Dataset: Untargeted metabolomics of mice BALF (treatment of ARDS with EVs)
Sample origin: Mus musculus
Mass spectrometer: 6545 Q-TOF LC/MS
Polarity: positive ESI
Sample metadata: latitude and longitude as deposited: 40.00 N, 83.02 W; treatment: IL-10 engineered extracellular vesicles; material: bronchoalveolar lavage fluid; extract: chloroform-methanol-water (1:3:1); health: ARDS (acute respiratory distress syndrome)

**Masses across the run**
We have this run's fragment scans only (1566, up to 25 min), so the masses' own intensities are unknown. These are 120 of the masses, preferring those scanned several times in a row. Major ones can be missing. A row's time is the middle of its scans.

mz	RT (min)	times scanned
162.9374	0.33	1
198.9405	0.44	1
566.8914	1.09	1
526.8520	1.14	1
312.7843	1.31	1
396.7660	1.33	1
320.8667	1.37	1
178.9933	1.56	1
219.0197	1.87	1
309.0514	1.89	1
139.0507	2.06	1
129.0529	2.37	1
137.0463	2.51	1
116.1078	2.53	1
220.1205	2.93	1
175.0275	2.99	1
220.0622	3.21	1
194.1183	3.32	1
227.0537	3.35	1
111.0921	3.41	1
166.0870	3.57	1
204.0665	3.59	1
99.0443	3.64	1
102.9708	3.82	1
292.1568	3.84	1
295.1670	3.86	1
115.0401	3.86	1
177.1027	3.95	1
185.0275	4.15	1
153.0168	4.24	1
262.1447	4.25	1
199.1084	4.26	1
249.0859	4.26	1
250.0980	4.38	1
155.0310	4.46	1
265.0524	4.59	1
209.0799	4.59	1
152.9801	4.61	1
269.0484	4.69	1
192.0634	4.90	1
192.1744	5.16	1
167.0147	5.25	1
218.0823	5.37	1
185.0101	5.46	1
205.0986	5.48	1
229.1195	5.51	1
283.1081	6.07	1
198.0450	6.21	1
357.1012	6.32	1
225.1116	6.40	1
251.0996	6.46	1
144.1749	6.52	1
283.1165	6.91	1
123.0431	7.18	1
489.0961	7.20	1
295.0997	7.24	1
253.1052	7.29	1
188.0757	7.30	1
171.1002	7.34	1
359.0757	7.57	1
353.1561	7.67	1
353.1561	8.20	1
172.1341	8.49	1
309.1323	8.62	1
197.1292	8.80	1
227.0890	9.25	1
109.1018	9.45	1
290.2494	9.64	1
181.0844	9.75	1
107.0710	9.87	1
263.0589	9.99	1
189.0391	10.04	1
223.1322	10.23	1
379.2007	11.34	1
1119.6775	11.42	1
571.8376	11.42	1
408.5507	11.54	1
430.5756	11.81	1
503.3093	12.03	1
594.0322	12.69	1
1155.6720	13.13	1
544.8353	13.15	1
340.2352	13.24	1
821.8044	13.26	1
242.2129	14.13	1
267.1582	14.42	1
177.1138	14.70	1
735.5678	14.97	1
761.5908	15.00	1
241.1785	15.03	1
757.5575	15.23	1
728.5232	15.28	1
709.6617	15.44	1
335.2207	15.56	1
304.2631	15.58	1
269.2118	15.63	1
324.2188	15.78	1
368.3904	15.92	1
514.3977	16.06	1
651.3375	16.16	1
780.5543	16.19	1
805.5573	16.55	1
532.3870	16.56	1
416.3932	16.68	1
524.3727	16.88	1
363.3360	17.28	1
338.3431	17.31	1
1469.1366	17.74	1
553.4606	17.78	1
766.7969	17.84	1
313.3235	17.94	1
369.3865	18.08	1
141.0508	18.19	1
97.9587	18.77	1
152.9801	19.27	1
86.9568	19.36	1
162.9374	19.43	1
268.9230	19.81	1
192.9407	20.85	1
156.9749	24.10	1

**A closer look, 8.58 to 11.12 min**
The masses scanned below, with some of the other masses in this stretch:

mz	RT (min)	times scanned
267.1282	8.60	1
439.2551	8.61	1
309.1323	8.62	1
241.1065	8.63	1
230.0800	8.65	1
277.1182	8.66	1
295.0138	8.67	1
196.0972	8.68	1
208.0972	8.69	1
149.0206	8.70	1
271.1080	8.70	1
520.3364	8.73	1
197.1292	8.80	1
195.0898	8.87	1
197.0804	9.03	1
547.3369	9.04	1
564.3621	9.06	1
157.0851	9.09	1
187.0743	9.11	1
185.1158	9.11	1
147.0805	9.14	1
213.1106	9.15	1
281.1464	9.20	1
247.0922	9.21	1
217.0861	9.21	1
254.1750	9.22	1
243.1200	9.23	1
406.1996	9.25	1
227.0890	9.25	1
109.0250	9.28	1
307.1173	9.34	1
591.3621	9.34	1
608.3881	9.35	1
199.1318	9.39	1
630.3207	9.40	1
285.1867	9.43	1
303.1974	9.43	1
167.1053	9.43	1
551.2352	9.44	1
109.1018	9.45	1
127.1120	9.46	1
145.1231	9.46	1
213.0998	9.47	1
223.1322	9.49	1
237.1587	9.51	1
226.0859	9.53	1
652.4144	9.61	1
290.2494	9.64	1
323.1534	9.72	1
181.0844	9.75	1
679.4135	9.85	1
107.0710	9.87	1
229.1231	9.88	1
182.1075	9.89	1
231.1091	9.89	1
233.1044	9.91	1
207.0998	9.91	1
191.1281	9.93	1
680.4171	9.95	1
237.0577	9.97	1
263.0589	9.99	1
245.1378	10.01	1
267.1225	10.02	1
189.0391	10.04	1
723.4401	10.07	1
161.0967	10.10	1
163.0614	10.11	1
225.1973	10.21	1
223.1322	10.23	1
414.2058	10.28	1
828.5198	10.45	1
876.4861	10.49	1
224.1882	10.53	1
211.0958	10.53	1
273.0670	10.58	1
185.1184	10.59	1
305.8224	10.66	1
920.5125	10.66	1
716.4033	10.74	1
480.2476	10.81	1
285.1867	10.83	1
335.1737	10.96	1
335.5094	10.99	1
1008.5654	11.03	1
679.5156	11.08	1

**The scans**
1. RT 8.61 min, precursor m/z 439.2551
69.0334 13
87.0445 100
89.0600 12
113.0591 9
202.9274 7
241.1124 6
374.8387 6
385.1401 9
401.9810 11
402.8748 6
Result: Likely formula C20H38O10 ([M+H]+, ion C20H39O10+). This scan alone may not settle the call. Confidence 0.79.
Peaks: 69.0334: C4H5O+ | 87.0445: C4H7O2+ | 89.0600: C4H9O2+ | 113.0591: C6H9O2+
Ranked candidates for C20H38O10 [M+H]+: C=C(C)C(=O)OCCOCCOCCOCCOCCOCCOCCOCCO 0.05 | C=COCCOCCOCCOCCOCCOCCOCCOCCOC(C)=O 0.04 | CC(=O)OCCOCCOCCOCCOCCOCCOCC1COC(C)(C)O1 (in silico) 0.03 | none of these 0.88

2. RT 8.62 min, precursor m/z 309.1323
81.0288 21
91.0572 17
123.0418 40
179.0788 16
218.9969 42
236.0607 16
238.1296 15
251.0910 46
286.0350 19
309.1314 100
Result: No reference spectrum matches. No confident formula.

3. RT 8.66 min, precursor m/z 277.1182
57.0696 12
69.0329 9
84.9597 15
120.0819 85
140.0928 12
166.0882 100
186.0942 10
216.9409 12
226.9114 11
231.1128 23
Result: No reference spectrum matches. Formula candidates: C14H17N2O4+, score 0.55. Top candidate: [M+H]+ of C14H16N2O4. Assuming C14H17N2O4+: fragment formulas: 231.1128 C13H15N2O2+, 166.0882 C9H12NO2+, 120.0819 C8H10N+, 69.0329 C4H5O+, 57.0696 C4H9+. Losses from the precursor: CH2O2 to 231.1128.

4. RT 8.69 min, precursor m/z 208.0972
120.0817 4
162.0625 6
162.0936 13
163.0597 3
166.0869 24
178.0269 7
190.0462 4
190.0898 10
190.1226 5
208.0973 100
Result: Likely N-acetylphenylalanine, CC(=O)NC(Cc1ccccc1)C(=O)O (C11H13NO3, [M+H]+).

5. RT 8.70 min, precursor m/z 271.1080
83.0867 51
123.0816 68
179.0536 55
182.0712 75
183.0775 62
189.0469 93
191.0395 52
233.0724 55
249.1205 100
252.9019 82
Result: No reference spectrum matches. No confident formula.

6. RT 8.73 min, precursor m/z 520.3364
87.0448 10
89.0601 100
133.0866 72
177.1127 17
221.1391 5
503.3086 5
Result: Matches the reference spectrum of undecaethylene glycol. Formula C22H46O12, ion [M+NH4]+, structure OCCOCCOCCOCCOCCOCCOCCOCCOCCOCCOCCO.
Peaks: 87.0448: C4H7O2+ | 89.0601: C4H9O2+ | 133.0866: C6H13O3+ | 177.1127: C8H17O4+ | 221.1391: C10H21O5+ | 503.3086: C22H47O12+ loss of NH3

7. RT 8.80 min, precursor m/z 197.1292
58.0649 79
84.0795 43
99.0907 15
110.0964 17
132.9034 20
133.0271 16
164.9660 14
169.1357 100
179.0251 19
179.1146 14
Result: Likely formula C10H16N2O2 ([M+H]+, ion C10H17N2O2+).

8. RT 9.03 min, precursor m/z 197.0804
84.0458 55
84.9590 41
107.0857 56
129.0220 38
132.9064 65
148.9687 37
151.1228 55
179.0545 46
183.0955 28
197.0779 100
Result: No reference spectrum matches. No confident formula.

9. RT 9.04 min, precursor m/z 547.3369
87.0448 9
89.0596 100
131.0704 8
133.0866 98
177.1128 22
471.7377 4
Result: Likely dodecaethylene glycol, OCCOCCOCCOCCOCCOCCOCCOCCOCCOCCOCCOCCO or a close isomer (C24H50O13, [M+H]+). Confidence 0.81.
Peaks: 87.0448: C4H7O2+ | 89.0596: C4H9O2+ | 131.0704: C6H11O3+ | 133.0866: C6H13O3+ | 177.1128: C8H17O4+
Ranked candidates for C24H50O13 [M+H]+: dodecaethylene glycol, OCCOCCOCCOCCOCCOCCOCCOCCOCCOCCOCCOCCO 0.47 | none of these 0.53

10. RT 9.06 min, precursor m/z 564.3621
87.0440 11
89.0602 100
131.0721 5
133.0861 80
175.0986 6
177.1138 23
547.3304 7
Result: Appears at about the same time as scan 9, and the two masses fit one molecule, C24H50O13, as [M+H]+ there and [M+NH4]+ here. [M+NH4]+ of C24H50O13. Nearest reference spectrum dodecaethylene glycol, OCCOCCOCCOCCOCCOCCOCCOCCOCCOCCOCCOCCO; the fit is partial, so an isomer is as likely.
Peaks: 87.0440: C4H7O2+ | 89.0602: C4H9O2+ | 133.0861: C6H13O3+ | 177.1138: C8H17O4+ | 547.3304: C24H51O13+ loss of NH3

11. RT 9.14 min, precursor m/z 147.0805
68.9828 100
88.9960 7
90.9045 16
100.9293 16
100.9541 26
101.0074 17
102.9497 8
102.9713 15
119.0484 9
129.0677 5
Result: Best ion formula, uncertain: C10H11O+. Another ion of the same compound would help confirm this. Some main peaks are unassigned, so the spectrum may be mixed.

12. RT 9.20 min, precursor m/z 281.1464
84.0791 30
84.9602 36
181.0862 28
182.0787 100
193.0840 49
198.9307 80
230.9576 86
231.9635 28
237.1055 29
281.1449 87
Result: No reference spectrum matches. No confident formula.

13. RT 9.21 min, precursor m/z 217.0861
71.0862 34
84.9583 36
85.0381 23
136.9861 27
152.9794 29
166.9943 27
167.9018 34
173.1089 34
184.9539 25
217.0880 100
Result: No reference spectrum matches. No confident formula.

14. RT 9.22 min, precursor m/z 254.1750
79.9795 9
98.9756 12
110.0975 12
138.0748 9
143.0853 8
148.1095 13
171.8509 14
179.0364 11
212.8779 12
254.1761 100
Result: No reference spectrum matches. No confident formula.

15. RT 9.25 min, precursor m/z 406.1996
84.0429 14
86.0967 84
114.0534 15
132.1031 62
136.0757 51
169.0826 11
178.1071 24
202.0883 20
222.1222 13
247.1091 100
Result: Likely formula C20H27N3O6 ([M+H]+, ion C20H28N3O6+). Confidence 0.78.
Peaks: 86.0967: C5H12N+ | 132.1031: C6H14NO2+ | 136.0757: C8H10NO+ | 169.0826: C4H13N2O5+ | 178.1071: C7H16NO4+ | 202.0883: C12H12NO2+ | 247.1091: C13H15N2O3+

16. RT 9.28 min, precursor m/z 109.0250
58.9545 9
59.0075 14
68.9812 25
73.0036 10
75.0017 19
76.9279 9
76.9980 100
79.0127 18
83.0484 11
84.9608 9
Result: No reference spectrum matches. No confident formula. Losses from the precursor: CH4O to 76.9980, 2 H2O to 73.0036.

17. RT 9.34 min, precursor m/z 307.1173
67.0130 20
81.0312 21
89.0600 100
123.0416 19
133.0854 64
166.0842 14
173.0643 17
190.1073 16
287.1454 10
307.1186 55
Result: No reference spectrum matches. No confident formula.

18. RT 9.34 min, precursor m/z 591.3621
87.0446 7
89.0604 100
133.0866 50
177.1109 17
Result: Tentative: HO-PEG13-OH (C26H54O14, [M+H]+), OCCOCCOCCOCCOCCOCCOCCOCCOCCOCCOCCOCCOCCO, or a close isomer.
Peaks: 87.0446: C4H7O2+ | 89.0604: C4H9O2+ | 133.0866: C6H13O3+

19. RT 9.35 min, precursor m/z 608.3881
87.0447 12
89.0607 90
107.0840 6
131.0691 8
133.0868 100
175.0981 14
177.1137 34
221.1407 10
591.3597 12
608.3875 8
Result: Elutes with scan 18, and together they fit one molecule, C26H54O14, as [M+H]+ there and [M+NH4]+ here. C26H54O14, seen as [M+NH4]+; assigned to HO-PEG13-OH, OCCOCCOCCOCCOCCOCCOCCOCCOCCOCCOCCOCCOCCO. Confidence 0.93. Likely class: Organooxygen compounds.
Peaks: 87.0447: C4H7O2+ | 89.0607: C4H9O2+ | 133.0868: C6H13O3+ | 175.0981: C8H15O4+ | 177.1137: C8H17O4+ | 221.1407: C10H21O5+ | 591.3597: C26H55O14+ loss of NH3 | 608.3875: C26H58NO14+ (precursor)
Ranked candidates for C26H54O14 [M+NH4]+: HO-PEG13-OH, OCCOCCOCCOCCOCCOCCOCCOCCOCCOCCOCCOCCOCCO 0.93 | none of these 0.07

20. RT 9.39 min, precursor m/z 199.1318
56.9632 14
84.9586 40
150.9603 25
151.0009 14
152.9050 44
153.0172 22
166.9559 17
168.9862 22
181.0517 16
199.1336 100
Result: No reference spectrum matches. No confident formula.

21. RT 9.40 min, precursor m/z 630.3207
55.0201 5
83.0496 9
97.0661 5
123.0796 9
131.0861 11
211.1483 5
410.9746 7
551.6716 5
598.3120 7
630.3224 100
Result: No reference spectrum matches. No confident formula.

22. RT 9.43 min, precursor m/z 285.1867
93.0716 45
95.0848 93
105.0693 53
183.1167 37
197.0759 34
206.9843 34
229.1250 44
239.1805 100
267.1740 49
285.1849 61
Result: The ion is C19H25O2+.

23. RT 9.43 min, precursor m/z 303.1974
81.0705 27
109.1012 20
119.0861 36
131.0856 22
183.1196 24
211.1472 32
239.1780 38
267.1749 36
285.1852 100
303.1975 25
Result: Likely formula C19H26O3 ([M+H]+, ion C19H27O3+). Confidence 0.82.
Peaks: 81.0705: C6H9+ | 109.1012: C8H13+ | 119.0861: C9H11+ | 131.0856: C10H11+ | 211.1472: C16H19+ loss of C3H8O3 | 267.1749: C19H23O+ loss of 2 H2O | 285.1852: C19H25O2+ loss of H2O | 303.1975: C19H27O3+ (precursor)

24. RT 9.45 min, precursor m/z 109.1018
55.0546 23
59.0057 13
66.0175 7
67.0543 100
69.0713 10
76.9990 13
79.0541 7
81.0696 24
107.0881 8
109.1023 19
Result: The ion is C8H13+. Confidence 1.00.
Peaks: 55.0546: C4H7+ loss of C4H6 | 67.0543: C5H7+ loss of C3H6 | 69.0713: C5H9+ loss of C3H4 | 79.0541: C6H7+ loss of C2H6 | 81.0696: C6H9+ loss of C2H4 | 109.1023: C8H13+ (precursor)

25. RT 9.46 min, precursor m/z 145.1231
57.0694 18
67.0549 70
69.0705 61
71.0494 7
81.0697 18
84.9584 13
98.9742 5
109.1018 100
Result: Likely formula C8H16O2 ([M+H]+, ion C8H17O2+). Confidence 0.93.
Peaks: 57.0694: C4H9+ loss of C4H8O2 | 67.0549: C5H7+ | 69.0705: C5H9+ loss of C3H8O2 | 71.0494: C4H7O+ loss of C4H10O | 81.0697: C6H9+ | 109.1018: C8H13+ loss of 2 H2O

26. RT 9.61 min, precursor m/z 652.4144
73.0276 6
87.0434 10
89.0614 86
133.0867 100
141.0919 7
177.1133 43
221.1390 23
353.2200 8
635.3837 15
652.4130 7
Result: Likely HO-PEG14-OH, OCCOCCOCCOCCOCCOCCOCCOCCOCCOCCOCCOCCOCCOCCO (C28H58O15, [M+NH4]+). Confidence 0.82. Likely class: Organooxygen compounds.
Peaks: 73.0276: C3H5O2+ | 87.0434: C4H7O2+ | 133.0867: C6H13O3+ | 141.0919: C8H13O2+ | 177.1133: C8H17O4+ | 221.1390: C10H21O5+ | 353.2200: C16H33O8+ | 635.3837: C28H59O15+ loss of NH3 | 652.4130: C28H62NO15+ (precursor)
Ranked candidates for C28H58O15 [M+NH4]+: HO-PEG14-OH, OCCOCCOCCOCCOCCOCCOCCOCCOCCOCCOCCOCCOCCOCCO 0.82 | none of these 0.18

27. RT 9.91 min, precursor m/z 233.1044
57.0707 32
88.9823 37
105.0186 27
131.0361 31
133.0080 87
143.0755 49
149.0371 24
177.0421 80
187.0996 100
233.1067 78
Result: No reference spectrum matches. No confident formula. Losses from the precursor: CH2O2 to 187.0996, C4H8 to 177.0421, C6H8O6 to 57.0707.

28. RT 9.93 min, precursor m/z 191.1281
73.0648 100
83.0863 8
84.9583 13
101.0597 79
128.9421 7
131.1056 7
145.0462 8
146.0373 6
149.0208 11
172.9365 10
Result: Likely formula C9H18O4 ([M+H]+, ion C9H19O4+). Confidence 0.93.
Peaks: 73.0648: C4H9O+ | 83.0863: C6H11+ | 101.0597: C5H9O2+ loss of C4H10O2 | 131.1056: C7H15O2+ loss of C2H4O2
Ranked candidates for C9H18O4 [M+H]+: 1-(1-methoxypropan-2-yloxy)propan-2-yl acetate, COCC(C)OCC(C)OC(C)=O 0.43 | 2-(1-methoxypropan-2-yloxy)propyl acetate, COCC(C)OC(C)COC(C)=O 0.06 | 2-(2-methoxypropoxy)propyl acetate, COC(C)COC(C)COC(C)=O 0.04 | none of these 0.47

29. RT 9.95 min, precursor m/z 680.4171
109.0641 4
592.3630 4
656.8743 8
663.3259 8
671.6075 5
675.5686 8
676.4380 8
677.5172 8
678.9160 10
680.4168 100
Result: Best ion formula, uncertain: C30H63O16+. The selected precursor is its M+1 isotope peak.

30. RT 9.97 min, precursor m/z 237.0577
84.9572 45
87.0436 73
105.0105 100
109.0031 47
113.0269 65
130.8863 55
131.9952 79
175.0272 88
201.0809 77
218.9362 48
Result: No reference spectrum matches. No confident formula. Losses from the precursor: HCl to 201.0809.

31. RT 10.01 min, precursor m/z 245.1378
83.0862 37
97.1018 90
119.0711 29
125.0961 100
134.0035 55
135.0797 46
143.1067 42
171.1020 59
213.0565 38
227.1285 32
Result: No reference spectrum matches. Formula candidates: C12H21O5+, score 0.50. Top candidate: [M+H]+ of C12H20O5. Assuming C12H21O5+: fragments: 227.1285 C12H19O4+, 171.1020 C9H15O3+, 143.1067 C8H15O2+, 135.0797 C9H11O+, 125.0961 C8H13O+, 119.0711 C5H11O3+, 97.1018 C7H13+, 83.0862 C6H11+.

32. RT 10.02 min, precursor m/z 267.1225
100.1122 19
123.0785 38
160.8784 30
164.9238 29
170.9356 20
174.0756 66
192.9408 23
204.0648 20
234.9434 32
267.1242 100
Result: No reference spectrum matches. No confident formula.

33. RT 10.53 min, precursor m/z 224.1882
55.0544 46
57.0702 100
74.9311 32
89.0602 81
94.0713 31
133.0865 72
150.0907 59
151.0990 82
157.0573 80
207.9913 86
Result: The ion is C10H26NO4+. This scan alone may not settle the call. Some main peaks are unassigned, so the spectrum may be mixed.

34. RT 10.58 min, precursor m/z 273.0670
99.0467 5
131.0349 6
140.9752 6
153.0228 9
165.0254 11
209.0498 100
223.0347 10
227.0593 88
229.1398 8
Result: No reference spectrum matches. Formula candidates: C9H13N4O4S+, score 0.63. Top candidate: [M+H]+ of C9H12N4O4S. Assuming C9H13N4O4S+: peaks explained: 227.0593 C8H11N4O2S+, 209.0498 C8H9N4OS+, 140.9752 C4HN2O2S+. Losses from the precursor: CH2O2 to 227.0593, CH2O2 + H2O to 209.0498.

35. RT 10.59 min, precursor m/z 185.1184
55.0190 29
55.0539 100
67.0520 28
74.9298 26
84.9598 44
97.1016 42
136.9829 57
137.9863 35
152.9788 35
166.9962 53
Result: Likely formula C10H16O3 ([M+H]+, ion C10H17O3+). Some main peaks are unassigned, so the spectrum may be mixed.

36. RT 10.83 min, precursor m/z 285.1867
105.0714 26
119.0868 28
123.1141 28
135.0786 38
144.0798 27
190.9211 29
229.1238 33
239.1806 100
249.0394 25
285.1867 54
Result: The ion is C19H25O2+.

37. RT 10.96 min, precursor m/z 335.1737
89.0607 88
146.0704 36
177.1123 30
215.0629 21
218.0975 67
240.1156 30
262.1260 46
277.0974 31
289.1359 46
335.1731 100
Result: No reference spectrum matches. No confident formula.

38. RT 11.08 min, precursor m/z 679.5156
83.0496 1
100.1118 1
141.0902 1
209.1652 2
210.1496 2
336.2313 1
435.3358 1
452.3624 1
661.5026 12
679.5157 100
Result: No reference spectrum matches. Formula candidates: C35H71N2O10+, score 0.66. Top candidate: [M+H]+ of C35H70N2O10. Assuming C35H71N2O10+: fragment formulas: 661.5026 C35H69N2O9+, 452.3624 C23H50NO7+, 435.3358 C23H47O7+, 336.2313 C23H30NO+, 210.1496 C12H20NO2+, 209.1652 C12H21N2O+, 141.0902 C8H13O2+, 100.1118 C6H14N+, 83.0496 C5H7O+. Losses from the precursor: H2O to 661.5026.

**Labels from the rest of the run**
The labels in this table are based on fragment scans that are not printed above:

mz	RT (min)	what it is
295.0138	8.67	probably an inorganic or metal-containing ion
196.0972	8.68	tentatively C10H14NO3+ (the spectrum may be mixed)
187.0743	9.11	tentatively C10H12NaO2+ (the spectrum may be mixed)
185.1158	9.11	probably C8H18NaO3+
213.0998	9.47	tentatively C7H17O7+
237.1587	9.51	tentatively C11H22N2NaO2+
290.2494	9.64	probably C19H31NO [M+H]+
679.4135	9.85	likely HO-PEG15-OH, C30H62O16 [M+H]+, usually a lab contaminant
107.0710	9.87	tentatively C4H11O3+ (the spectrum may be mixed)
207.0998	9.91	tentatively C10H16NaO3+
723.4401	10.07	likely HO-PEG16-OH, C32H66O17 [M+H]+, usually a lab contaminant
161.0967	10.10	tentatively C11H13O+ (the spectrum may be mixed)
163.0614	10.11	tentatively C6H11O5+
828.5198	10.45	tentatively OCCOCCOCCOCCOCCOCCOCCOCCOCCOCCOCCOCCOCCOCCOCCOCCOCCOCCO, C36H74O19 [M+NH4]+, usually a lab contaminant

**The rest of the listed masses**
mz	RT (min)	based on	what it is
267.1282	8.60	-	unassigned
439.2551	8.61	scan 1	probably C20H38O10 [M+H]+
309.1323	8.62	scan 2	unassigned
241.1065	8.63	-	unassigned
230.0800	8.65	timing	probably [M+Na]+ of the molecule that gives 208.0972 (likely N-acetylphenylalanine)
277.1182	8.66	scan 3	unassigned
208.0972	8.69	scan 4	likely N-acetylphenylalanine, C11H13NO3 [M+H]+
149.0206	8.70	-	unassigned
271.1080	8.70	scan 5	unassigned
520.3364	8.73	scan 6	putatively undecaethylene glycol, C22H46O12 [M+NH4]+, usually a lab contaminant
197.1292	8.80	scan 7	probably C10H16N2O2 [M+H]+
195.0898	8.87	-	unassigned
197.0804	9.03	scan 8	unassigned
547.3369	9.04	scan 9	likely dodecaethylene glycol or an isomer, C24H50O13 [M+H]+, usually a lab contaminant
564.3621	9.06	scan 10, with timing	probably [M+NH4]+ of the molecule that gives 547.3369 (likely dodecaethylene glycol or an isomer), usually a lab contaminant
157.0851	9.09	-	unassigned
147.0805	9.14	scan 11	tentatively C10H11O+ (the spectrum may be mixed)
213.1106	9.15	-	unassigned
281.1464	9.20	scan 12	unassigned
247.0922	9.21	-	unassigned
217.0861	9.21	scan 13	unassigned
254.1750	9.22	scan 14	unassigned
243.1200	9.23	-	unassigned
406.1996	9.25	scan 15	probably C20H27N3O6 [M+H]+
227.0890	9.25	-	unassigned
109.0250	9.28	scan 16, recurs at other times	unassigned (perhaps background, or a peak's tail)
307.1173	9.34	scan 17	unassigned
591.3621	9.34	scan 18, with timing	probably [M+H]+ of the molecule that gives 608.3881 (HO-PEG13-OH), usually a lab contaminant
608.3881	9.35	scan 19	HO-PEG13-OH, C26H54O14 [M+NH4]+, usually a lab contaminant
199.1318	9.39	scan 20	unassigned
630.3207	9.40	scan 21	unassigned
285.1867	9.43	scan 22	probably C19H25O2+
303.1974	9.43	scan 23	probably C19H26O3 [M+H]+
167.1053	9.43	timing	probably [M+Na]+ of the molecule that gives 145.1231 (C8H16O2)
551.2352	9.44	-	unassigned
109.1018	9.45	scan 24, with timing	probably [M+H-2H2O]+ of the molecule that gives 145.1231 (C8H16O2)
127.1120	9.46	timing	probably [M+H-H2O]+ of the molecule that gives 145.1231 (C8H16O2)
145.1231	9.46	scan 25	probably C8H16O2 [M+H]+
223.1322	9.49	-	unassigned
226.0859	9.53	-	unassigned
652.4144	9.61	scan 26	likely HO-PEG14-OH, C28H58O15 [M+NH4]+, usually a lab contaminant
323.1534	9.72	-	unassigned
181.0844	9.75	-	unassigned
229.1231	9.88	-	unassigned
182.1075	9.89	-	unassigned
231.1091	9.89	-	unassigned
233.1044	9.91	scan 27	unassigned
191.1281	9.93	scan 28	probably C9H18O4 [M+H]+
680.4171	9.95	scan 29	perhaps an isotope peak of C30H63O16+
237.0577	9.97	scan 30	unassigned
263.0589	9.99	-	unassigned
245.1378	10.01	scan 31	unassigned
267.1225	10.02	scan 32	unassigned
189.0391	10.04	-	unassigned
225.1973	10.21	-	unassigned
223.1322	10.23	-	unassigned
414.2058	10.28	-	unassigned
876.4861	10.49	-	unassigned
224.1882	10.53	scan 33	probably C10H26NO4+ (the spectrum may be mixed)
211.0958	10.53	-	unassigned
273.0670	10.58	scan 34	unassigned
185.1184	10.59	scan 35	probably C10H16O3 [M+H]+ (the spectrum may be mixed)
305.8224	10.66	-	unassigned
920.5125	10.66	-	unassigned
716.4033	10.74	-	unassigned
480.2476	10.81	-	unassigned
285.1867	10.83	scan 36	probably C19H25O2+
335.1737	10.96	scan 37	unassigned
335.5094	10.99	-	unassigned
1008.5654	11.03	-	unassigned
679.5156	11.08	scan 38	unassigned

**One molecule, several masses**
- At 8.69 min, 2 masses probably come from one molecule, likely N-acetylphenylalanine (C11H13NO3): 208.0972 [M+H]+ and 230.0800 [M+Na]+.
- At 9.04 min, 2 masses probably come from one molecule, likely dodecaethylene glycol or an isomer (C24H50O13), usually a lab contaminant: 547.3369 [M+H]+ and 564.3621 [M+NH4]+.
- At 9.35 min, 2 masses probably come from one molecule, HO-PEG13-OH (C26H54O14), usually a lab contaminant: 608.3881 [M+NH4]+ and 591.3621 [M+H]+.
- At 9.46 min, 4 masses probably come from one molecule, C8H16O2: 145.1231 [M+H]+, 167.1053 [M+Na]+, 127.1120 [M+H-H2O]+ and 109.1018 [M+H-2H2O]+.